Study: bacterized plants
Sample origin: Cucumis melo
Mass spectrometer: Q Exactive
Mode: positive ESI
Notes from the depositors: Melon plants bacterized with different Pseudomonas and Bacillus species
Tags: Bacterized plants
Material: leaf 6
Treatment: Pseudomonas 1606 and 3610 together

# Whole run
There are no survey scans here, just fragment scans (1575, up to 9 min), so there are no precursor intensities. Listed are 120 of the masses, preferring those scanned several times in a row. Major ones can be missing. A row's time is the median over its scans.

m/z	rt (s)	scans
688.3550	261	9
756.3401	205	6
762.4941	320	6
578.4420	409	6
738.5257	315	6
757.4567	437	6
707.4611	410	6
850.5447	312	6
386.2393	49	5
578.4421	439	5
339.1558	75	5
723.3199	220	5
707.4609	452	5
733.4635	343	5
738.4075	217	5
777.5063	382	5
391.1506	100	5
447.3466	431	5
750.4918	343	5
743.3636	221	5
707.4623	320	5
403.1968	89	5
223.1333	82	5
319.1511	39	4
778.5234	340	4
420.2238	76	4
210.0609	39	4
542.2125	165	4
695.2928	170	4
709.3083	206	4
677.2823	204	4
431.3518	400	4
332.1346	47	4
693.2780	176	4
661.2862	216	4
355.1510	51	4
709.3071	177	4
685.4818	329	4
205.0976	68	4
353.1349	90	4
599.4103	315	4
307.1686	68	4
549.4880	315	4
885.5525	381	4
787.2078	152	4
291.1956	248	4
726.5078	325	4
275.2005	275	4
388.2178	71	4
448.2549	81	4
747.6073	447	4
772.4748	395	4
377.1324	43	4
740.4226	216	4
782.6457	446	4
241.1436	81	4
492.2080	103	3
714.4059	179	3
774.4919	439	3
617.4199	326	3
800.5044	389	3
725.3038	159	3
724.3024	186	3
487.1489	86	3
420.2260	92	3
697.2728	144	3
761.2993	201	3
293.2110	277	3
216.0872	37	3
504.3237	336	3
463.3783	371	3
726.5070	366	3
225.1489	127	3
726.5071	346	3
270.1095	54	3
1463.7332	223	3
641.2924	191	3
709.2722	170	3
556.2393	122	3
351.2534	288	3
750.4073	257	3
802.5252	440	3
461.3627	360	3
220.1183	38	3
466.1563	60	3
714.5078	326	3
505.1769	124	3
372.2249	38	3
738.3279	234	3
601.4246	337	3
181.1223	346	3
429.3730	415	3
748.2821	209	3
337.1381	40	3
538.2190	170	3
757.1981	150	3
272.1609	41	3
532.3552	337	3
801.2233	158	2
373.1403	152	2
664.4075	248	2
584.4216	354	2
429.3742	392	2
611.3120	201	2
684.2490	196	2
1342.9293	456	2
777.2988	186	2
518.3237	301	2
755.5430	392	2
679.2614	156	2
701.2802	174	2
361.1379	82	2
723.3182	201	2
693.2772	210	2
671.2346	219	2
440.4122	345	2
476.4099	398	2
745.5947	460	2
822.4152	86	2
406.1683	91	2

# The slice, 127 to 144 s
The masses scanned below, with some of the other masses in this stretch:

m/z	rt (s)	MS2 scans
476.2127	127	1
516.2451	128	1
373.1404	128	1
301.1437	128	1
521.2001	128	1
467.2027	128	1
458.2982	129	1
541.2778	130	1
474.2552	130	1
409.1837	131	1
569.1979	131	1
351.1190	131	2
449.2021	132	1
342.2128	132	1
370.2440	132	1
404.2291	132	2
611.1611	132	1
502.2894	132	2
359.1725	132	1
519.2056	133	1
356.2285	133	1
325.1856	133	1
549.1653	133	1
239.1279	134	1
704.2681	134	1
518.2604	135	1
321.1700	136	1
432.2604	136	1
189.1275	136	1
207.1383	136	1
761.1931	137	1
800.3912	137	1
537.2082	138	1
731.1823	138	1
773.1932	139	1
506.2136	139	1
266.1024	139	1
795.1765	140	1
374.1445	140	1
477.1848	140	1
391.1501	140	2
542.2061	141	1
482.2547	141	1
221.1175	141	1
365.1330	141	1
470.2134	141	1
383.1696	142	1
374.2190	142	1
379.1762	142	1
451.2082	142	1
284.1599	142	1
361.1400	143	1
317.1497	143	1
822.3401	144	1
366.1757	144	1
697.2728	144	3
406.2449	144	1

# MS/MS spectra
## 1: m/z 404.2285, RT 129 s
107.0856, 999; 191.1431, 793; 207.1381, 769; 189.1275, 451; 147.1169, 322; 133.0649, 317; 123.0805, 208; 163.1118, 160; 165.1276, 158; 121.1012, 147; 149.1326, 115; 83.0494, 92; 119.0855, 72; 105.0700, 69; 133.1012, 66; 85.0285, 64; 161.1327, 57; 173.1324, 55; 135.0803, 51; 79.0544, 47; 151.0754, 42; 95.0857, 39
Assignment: Likely formula C19H30O8 ([M+NH4]+, ion C19H34NO8+). Estimated probability 0.81.
Fragment ions: 79.0544: C6H7+; 83.0494: C5H7O+; 85.0285: C4H5O2+; 105.0700: C8H9+; 107.0856: C8H11+; 119.0855: C9H11+; 121.1012: C9H13+; 123.0805: C8H11O+; 133.0649: C9H9O+; 133.1012: C10H13+; 135.0803: C9H11O+; 147.1169: C11H15+; 149.1326: C11H17+; 151.0754: C9H11O2+; 161.1327: C12H17+; 163.1118: C11H15O+; 165.1276: C11H17O+; 173.1324: C13H17+; 189.1275: C13H17O+; 191.1431: C13H19O+; 207.1381: C13H19O2+ loss of C6H15NO6

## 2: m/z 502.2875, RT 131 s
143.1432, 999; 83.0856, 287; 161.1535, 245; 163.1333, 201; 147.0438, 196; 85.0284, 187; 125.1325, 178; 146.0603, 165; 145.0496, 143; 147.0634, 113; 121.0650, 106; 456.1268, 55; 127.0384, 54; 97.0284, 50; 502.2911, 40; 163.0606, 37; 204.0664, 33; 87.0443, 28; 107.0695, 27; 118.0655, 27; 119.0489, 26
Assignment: Ion formula probably C21H44NO12+. Estimated probability 0.51.
Fragment ions: 83.0856: C6H11+; 85.0284: C4H5O2+; 97.0284: C5H5O2+; 121.0650: C8H9O+; 125.1325: C9H17+; 127.0384: C6H7O3+; 143.1432: C9H19O+; 145.0496: C6H9O4+; 147.0438: C9H7O2+; 161.1535: C9H21O2+; 163.1333: C8H19O3+; 502.2911: C21H44NO12+ (precursor)

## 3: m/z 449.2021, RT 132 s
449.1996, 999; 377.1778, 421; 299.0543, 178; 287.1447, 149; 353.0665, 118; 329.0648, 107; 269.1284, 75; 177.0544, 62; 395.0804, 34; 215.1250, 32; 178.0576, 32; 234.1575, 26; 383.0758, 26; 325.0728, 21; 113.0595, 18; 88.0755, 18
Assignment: Ion formula probably C20H33O11+. This ion alone may not settle the call.

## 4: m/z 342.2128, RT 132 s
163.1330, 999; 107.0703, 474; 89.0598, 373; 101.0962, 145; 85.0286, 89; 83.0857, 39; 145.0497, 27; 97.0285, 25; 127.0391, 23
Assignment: Likely CCCCOCCOCCOC1OC(CO)C(O)C(O)C1O or a close isomer (C14H28O8, [M+NH4]+). Estimated probability 0.74. Likely class: Organooxygen compounds.
Fragment ions: 85.0286: C4H5O2+; 89.0598: C4H9O2+; 101.0962: C6H13O+; 107.0703: C4H11O3+; 163.1330: C8H19O3+ loss of C6H13NO5

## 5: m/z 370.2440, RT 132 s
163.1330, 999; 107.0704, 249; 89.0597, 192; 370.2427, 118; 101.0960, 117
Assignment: Formula candidates: C16H36NO8+ 0.86. If right, neutral C16H32O8, [M+NH4]+. Assuming C16H36NO8+: peaks explained: 163.1330 C8H19O3+, 107.0704 C4H11O3+, 101.0960 C6H13O+, 89.0597 C4H9O2+. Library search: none.

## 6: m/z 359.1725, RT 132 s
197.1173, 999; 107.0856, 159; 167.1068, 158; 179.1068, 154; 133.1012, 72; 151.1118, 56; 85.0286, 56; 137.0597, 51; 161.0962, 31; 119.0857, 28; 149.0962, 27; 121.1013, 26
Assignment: Low-mass fragments fit 151.1118 C10H15O+, 133.1012 C10H13+, 107.0856 C8H11+, 85.0286 C4H5O2+. Formula candidates: C18H23N4O4+ 0.13. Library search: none.

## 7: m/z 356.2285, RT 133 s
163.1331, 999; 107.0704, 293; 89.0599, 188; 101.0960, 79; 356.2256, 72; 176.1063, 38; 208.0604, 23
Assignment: Ion formula probably C15H34NO8+. Estimated probability 0.70.
Fragment ions: 89.0599: C4H9O2+; 101.0960: C6H13O+; 107.0704: C4H11O3+; 163.1331: C8H19O3+ loss of C7H15NO5; 356.2256: C15H34NO8+ (precursor)

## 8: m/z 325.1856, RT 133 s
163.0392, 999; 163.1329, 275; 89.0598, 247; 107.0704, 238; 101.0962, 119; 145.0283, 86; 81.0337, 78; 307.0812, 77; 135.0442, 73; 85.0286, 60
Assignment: Elutes with scan 4, and the two masses fit one molecule, C14H28O8, as [M+NH4]+ there and [M+H]+ here. [M+H]+ of C14H28O8; a weak lead is CCCCOCCOCCOC1OC(CO)C(O)C(O)C1O or something close to it. Estimated probability 0.66. Likely class: Organooxygen compounds.
Fragment ions: 81.0337: C5H5O+; 85.0286: C4H5O2+; 89.0598: C4H9O2+; 101.0962: C6H13O+; 107.0704: C4H11O3+; 135.0442: C8H7O2+; 145.0283: C9H5O2+; 163.0392: C9H7O3+; 163.1329: C8H19O3+ loss of C6H10O5

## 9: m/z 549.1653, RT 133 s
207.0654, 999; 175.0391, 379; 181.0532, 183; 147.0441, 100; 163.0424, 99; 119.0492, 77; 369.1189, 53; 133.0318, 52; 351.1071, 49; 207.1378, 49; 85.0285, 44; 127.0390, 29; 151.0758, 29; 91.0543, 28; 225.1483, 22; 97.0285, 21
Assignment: Ion formula probably C23H33O13S+. Estimated probability 0.83.
Fragment ions: 85.0285: C4H5O2+; 119.0492: C8H7O+; 133.0318: C5H9O2S+; 147.0441: C9H7O2+; 163.0424: C6H11O3S+; 175.0391: C10H7O3+; 181.0532: C6H13O4S+; 207.0654: C11H11O4+; 207.1378: C13H19O2+; 351.1071: C17H19O8+ loss of C6H14O5S; 369.1189: C17H21O9+ loss of C6H12O4S

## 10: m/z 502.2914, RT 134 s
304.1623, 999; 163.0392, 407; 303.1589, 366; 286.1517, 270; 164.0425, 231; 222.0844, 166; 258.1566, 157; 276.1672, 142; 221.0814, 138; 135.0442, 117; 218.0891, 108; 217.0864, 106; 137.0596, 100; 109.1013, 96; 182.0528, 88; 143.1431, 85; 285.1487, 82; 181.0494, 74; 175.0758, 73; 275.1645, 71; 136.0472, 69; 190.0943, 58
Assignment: Low-mass fragments fit 143.1431 C9H19O+, 109.1013 C8H13+. Formula candidates: C27H40N3O6+ 0.38. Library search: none.

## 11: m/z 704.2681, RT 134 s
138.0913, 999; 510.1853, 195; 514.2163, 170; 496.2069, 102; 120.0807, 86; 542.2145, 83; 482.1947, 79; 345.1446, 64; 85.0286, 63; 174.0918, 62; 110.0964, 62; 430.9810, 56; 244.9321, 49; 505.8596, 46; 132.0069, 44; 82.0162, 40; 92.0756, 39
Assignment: Low-mass fragments fit 138.0913 C8H12NO+, 120.0807 C8H10N+, 110.0964 C7H12N+, 85.0286 C4H5O2+. Formula: undetermined. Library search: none.

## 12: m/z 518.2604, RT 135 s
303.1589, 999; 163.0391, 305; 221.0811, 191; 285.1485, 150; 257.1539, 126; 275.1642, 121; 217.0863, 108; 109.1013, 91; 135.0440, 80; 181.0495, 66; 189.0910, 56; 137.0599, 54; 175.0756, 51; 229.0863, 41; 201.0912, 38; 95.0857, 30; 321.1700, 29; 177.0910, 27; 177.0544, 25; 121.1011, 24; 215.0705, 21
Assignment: Likely formula C24H36O11 ([M+NH4]+, ion C24H40NO11+). Some main peaks are unassigned, so the spectrum may be mixed.

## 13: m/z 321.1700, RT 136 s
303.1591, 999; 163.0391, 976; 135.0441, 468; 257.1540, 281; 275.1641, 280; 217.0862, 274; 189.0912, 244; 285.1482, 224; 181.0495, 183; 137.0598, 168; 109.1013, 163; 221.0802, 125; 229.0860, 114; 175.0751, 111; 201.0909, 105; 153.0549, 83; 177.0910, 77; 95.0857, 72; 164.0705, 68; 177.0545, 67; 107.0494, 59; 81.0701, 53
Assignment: Likely formula C18H24O5 ([M+H]+, ion C18H25O5+). Estimated probability 0.96.
Fragment ions: 81.0701: C6H9+; 95.0857: C7H11+; 107.0494: C7H7O+; 109.1013: C8H13+; 135.0441: C8H7O2+ loss of C10H18O3; 137.0598: C8H9O2+ loss of C10H16O3; 153.0549: C8H9O3+ loss of C10H16O2; 163.0391: C9H7O3+ loss of C9H18O2; 175.0751: C11H11O2+ loss of C7H14O3; 177.0545: C10H9O3+ loss of C8H16O2; 177.0910: C11H13O2+ loss of C7H12O3; 181.0495: C9H9O4+ loss of C9H16O; 189.0912: C12H13O2+ loss of C6H12O3; 201.0909: C13H13O2+ loss of C5H12O3; 217.0862: C13H13O3+ loss of C5H12O2; 221.0802: C12H13O4+ loss of C6H12O; 257.1540: C17H21O2+ loss of CH2O2 + H2O; 275.1641: C17H23O3+ loss of CH2O2; 285.1482: C18H21O3+ loss of 2 H2O; 303.1591: C18H23O4+ loss of H2O

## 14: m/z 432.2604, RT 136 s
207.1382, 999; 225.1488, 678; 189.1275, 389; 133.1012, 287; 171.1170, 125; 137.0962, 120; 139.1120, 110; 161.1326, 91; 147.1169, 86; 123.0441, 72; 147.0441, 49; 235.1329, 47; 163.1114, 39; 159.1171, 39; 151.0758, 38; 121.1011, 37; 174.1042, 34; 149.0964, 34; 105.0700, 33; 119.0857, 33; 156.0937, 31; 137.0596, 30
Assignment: Formula candidates: C21H38NO8+ 0.51. If right, neutral C21H34O8, [M+NH4]+. Assuming C21H38NO8+: fragments: 235.1329 C14H19O3+, 225.1488 C13H21O3+, 207.1382 C13H19O2+, 189.1275 C13H17O+, 171.1170 C13H15+, 161.1326 C12H17+, 147.1169 C11H15+, 147.0441 C9H7O2+, 139.1120 C9H15O+, 137.0962 C9H13O+, 133.1012 C10H13+, 123.0441 C7H7O2+. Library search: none.

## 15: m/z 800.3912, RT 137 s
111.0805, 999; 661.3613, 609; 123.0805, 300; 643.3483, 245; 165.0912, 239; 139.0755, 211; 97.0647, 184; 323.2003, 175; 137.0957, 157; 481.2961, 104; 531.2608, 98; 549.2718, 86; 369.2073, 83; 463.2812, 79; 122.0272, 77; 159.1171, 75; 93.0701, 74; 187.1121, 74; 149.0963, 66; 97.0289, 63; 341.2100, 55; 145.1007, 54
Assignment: Low-mass fragments fit 159.1171 C12H15+, 149.0963 C10H13O+, 145.1007 C11H13+, 123.0805 C8H11O+, 111.0805 C7H11O+, 97.0647 C6H9O+, 97.0289 C5H5O2+, 93.0701 C7H9+. Formula: undetermined. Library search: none.

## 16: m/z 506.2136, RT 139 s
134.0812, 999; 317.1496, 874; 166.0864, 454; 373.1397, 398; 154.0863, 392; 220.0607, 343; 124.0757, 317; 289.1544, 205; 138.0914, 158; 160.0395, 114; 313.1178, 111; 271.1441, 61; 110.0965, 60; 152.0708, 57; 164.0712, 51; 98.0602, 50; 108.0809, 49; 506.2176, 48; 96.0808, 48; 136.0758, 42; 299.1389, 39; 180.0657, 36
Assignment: Low-mass fragments fit 154.0863 C8H12NO2+, 152.0708 C8H10NO2+, 138.0914 C8H12NO+, 134.0812 C5H12NO3+, 124.0757 C7H10NO+, 110.0965 C7H12N+. Formula candidates: C24H32N3O9+ 0.38. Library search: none.

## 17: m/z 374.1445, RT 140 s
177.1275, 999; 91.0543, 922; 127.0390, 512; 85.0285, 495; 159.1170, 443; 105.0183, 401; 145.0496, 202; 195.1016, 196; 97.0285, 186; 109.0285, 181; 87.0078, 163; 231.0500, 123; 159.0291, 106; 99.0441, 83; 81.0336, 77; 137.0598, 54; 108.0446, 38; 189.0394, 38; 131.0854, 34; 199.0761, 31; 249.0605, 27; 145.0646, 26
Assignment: [M+NH4]+ of C16H20O9; a weak lead is O=C(O)CC(=O)OCC1OC(OCc2ccccc2)C(O)C(O)C1O or something close to it. Estimated probability 0.64.
Fragment ions: 81.0336: C5H5O+; 85.0285: C4H5O2+; 87.0078: C3H3O3+; 91.0543: C7H7+; 97.0285: C5H5O2+; 99.0441: C5H7O2+; 105.0183: C3H5O4+; 109.0285: C6H5O2+; 127.0390: C6H7O3+; 137.0598: C8H9O2+; 145.0496: C6H9O4+; 159.0291: C6H7O5+; 159.1170: C12H15+; 177.1275: C12H17O+ loss of C4H7NO8; 195.1016: C11H15O3+ loss of C5H9NO6; 231.0500: C9H11O7+ loss of C7H13NO2

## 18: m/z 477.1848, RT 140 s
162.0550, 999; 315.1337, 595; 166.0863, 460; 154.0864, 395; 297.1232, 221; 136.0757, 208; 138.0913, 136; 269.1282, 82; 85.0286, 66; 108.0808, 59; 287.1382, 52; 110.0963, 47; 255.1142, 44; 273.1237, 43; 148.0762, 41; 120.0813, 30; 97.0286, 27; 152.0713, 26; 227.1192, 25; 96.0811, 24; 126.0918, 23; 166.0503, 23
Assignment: Low-mass fragments fit 154.0864 C8H12NO2+, 138.0913 C8H12NO+, 136.0757 C8H10NO+, 108.0808 C7H10N+, 85.0286 C4H5O2+. Formula candidates: C27H29N2O4S+ 0.37. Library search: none.

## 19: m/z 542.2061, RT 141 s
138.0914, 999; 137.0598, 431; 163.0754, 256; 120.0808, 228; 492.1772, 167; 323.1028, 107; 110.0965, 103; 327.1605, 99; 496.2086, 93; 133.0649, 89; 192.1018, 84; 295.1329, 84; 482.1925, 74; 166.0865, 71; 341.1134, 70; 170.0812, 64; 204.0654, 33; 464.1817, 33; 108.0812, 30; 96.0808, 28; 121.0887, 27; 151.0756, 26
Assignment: Low-mass fragments fit 170.0812 C8H12NO3+, 166.0865 C9H12NO2+, 138.0914 C8H12NO+, 120.0808 C8H10N+, 110.0965 C7H12N+. Formula: undetermined. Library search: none.

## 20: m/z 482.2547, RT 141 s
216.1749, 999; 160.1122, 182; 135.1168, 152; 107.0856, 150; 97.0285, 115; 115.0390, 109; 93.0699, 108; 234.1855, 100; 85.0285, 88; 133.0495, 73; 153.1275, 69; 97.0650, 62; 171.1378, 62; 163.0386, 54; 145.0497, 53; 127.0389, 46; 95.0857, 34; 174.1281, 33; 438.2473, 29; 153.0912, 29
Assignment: Ion formula probably C28H36NO6+. Estimated probability 0.65.
Fragment ions: 85.0285: C4H5O2+; 93.0699: C7H9+; 97.0285: C5H5O2+; 97.0650: C6H9O+; 107.0856: C8H11+; 115.0390: C5H7O3+; 127.0389: C6H7O3+; 133.0495: C5H9O4+; 135.1168: C10H15+; 145.0497: C6H9O4+; 153.1275: C10H17O+; 160.1122: C11H14N+; 163.0386: C9H7O3+; 171.1378: C10H19O2+; 216.1749: C15H22N+; 234.1855: C15H24NO+

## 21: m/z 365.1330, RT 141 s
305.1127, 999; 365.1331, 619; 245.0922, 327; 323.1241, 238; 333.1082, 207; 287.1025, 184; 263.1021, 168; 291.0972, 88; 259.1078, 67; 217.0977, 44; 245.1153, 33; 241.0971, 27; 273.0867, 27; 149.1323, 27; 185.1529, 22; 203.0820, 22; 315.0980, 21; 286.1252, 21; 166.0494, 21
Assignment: Likely formula C17H20N2O7 ([M+H]+, ion C17H21N2O7+). Estimated probability 0.88.
Fragment ions: 217.0977: C12H13N2O2+ loss of C5H8O5; 245.0922: C13H13N2O3+ loss of C4H8O4; 259.1078: C14H15N2O3+ loss of C3H6O4; 263.1021: C13H15N2O4+ loss of C4H6O3; 287.1025: C15H15N2O4+ loss of C2H6O3; 291.0972: C14H15N2O5+ loss of C3H6O2; 305.1127: C15H17N2O5+ loss of C2H4O2; 323.1241: C15H19N2O6+ loss of C2H2O; 333.1082: C16H17N2O6+ loss of CH4O; 365.1331: C17H21N2O7+ (precursor)

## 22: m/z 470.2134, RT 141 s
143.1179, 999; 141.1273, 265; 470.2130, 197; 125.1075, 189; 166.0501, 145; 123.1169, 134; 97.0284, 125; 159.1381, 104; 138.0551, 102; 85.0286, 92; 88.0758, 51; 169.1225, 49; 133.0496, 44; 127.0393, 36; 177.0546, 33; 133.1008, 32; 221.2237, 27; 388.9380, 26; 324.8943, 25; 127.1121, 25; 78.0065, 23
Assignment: Formula candidates: C21H32N3O9+ 0.54. Assuming C21H32N3O9+: fragments: 169.1225 C10H17O2+, 166.0501 C8H8NO3+, 159.1381 C9H19O2+, 143.1179 C7H15N2O+, 141.1273 C9H17O+, 138.0551 C7H8NO2+, 133.0496 C5H9O4+, 125.1075 C7H13N2+, 123.1169 C9H15+, 97.0284 C5H5O2+, 88.0758 C4H10NO+, 85.0286 C4H5O2+. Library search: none.

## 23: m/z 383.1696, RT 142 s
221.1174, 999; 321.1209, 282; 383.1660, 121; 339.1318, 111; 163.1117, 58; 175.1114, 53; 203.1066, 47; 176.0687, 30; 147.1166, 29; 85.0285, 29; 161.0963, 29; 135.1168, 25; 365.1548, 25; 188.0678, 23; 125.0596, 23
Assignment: Likely formula C19H26O8 ([M+H]+, ion C19H27O8+). Estimated probability 0.76.
Fragment ions: 163.1117: C11H15O+; 175.1114: C12H15O+; 203.1066: C13H15O2+ loss of C6H12O6; 221.1174: C13H17O3+ loss of C6H10O5; 383.1660: C19H27O8+ (precursor)

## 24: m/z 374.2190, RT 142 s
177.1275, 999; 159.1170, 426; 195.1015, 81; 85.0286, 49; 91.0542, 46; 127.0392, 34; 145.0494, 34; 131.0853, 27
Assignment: Ion formula probably C18H32NO7+. Estimated probability 0.66.
Fragment ions: 85.0286: C4H5O2+; 91.0542: C7H7+; 159.1170: C12H15+; 177.1275: C12H17O+ loss of C6H15NO6; 195.1015: C11H15O3+ loss of C7H17NO4

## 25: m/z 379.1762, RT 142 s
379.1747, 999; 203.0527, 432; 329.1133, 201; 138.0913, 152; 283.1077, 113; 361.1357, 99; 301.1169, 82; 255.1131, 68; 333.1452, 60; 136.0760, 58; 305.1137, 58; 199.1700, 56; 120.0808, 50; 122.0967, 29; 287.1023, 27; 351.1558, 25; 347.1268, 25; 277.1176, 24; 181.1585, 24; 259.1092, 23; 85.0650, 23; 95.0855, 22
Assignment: Low-mass fragments fit 138.0913 C8H12NO+, 136.0760 C8H10NO+, 122.0967 C8H12N+, 120.0808 C8H10N+, 95.0855 C7H11+, 85.0650 C5H9O+. Formula: undetermined. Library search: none.

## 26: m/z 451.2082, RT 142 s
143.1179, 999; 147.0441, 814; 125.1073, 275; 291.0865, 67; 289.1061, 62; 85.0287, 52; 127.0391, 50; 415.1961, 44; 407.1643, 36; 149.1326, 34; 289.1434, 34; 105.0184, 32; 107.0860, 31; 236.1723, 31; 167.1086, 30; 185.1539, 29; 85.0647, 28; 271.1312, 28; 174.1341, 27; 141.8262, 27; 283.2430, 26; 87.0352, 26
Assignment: Low-mass fragments fit 143.1179 C7H15N2O+, 125.1073 C7H13N2+, 85.0287 C4H5O2+. Formula candidates: C22H31N2O8+ 0.43. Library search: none.

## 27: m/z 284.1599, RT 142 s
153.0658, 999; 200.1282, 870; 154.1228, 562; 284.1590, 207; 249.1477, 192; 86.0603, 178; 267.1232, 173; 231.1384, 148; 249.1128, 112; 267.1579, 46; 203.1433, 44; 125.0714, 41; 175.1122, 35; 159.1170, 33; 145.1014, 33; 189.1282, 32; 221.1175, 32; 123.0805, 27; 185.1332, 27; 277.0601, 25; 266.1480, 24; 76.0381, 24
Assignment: Formula candidates: C13H22N3O4+ 0.58. If right, neutral C13H21N3O4, [M+H]+. Assuming C13H22N3O4+: fragments: 200.1282 C10H18NO3+, 154.1228 C9H16NO+, 153.0658 C7H9N2O2+, 125.0714 C6H9N2O+, 86.0603 C4H8NO+. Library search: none.

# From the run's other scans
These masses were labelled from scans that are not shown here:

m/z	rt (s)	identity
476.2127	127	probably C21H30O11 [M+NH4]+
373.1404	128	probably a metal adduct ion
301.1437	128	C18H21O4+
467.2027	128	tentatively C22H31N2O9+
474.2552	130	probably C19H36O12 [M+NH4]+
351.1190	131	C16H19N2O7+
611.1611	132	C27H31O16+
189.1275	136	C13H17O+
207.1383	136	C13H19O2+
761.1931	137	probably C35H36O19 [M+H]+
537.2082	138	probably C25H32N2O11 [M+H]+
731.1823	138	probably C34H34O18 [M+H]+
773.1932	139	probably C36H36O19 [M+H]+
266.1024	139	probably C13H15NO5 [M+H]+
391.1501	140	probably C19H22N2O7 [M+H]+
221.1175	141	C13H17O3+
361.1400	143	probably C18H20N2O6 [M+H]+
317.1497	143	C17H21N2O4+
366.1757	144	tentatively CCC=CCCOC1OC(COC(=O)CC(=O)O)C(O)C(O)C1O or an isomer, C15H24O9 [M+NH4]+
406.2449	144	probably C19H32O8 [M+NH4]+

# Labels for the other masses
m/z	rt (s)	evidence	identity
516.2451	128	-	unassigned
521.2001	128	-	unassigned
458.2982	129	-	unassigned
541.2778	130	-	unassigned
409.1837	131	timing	probably [M+Na]+ of the molecule that gives 404.2291 (C19H30O8)
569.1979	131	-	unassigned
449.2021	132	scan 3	tentatively C20H33O11+
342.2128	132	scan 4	likely CCCCOCCOCCOC1OC(CO)C(O)C(O)C1O or an isomer, C14H28O8 [M+NH4]+, usually a lab contaminant
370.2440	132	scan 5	unassigned
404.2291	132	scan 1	probably C19H30O8 [M+NH4]+
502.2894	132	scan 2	tentatively C21H44NO12+
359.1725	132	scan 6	unassigned
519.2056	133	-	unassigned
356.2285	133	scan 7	tentatively C15H34NO8+
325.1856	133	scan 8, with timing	probably [M+H]+ of the molecule that gives 342.2128 (likely CCCCOCCOCCOC1OC(CO)C(O)C(O)C1O or an isomer), usually a lab contaminant
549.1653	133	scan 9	tentatively C23H33O13S+
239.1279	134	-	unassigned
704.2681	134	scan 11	unassigned
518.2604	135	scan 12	probably C24H36O11 [M+NH4]+ (the spectrum may be mixed)
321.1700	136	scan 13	probably C18H24O5 [M+H]+
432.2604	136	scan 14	unassigned
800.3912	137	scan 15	unassigned
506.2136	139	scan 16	unassigned
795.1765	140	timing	probably [M+Na]+ of the molecule that gives 773.1932 (C36H36O19)
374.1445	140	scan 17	tentatively O=C(O)CC(=O)OCC1OC(OCc2ccccc2)C(O)C(O)C1O or an isomer, C16H20O9 [M+NH4]+
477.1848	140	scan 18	unassigned
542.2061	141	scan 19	unassigned
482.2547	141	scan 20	tentatively C28H36NO6+
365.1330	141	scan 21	probably C17H20N2O7 [M+H]+
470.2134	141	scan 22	unassigned
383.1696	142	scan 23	probably C19H26O8 [M+H]+
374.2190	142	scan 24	tentatively C18H32NO7+
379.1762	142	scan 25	unassigned
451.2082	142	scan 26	unassigned
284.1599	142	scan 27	unassigned
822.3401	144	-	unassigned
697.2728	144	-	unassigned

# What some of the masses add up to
- At 132 s, 2 masses probably come from one molecule, likely CCCCOCCOCCOC1OC(CO)C(O)C(O)C1O or an isomer (C14H28O8), usually a lab contaminant: 342.2128 [M+NH4]+ and 325.1856 [M+H]+.
- At 132 s, 2 masses probably come from one molecule, C19H30O8: 404.2291 [M+NH4]+ and 409.1837 [M+Na]+.
- At 139 s, 2 masses probably come from one molecule, C36H36O19: 773.1932 [M+H]+ and 795.1765 [M+Na]+.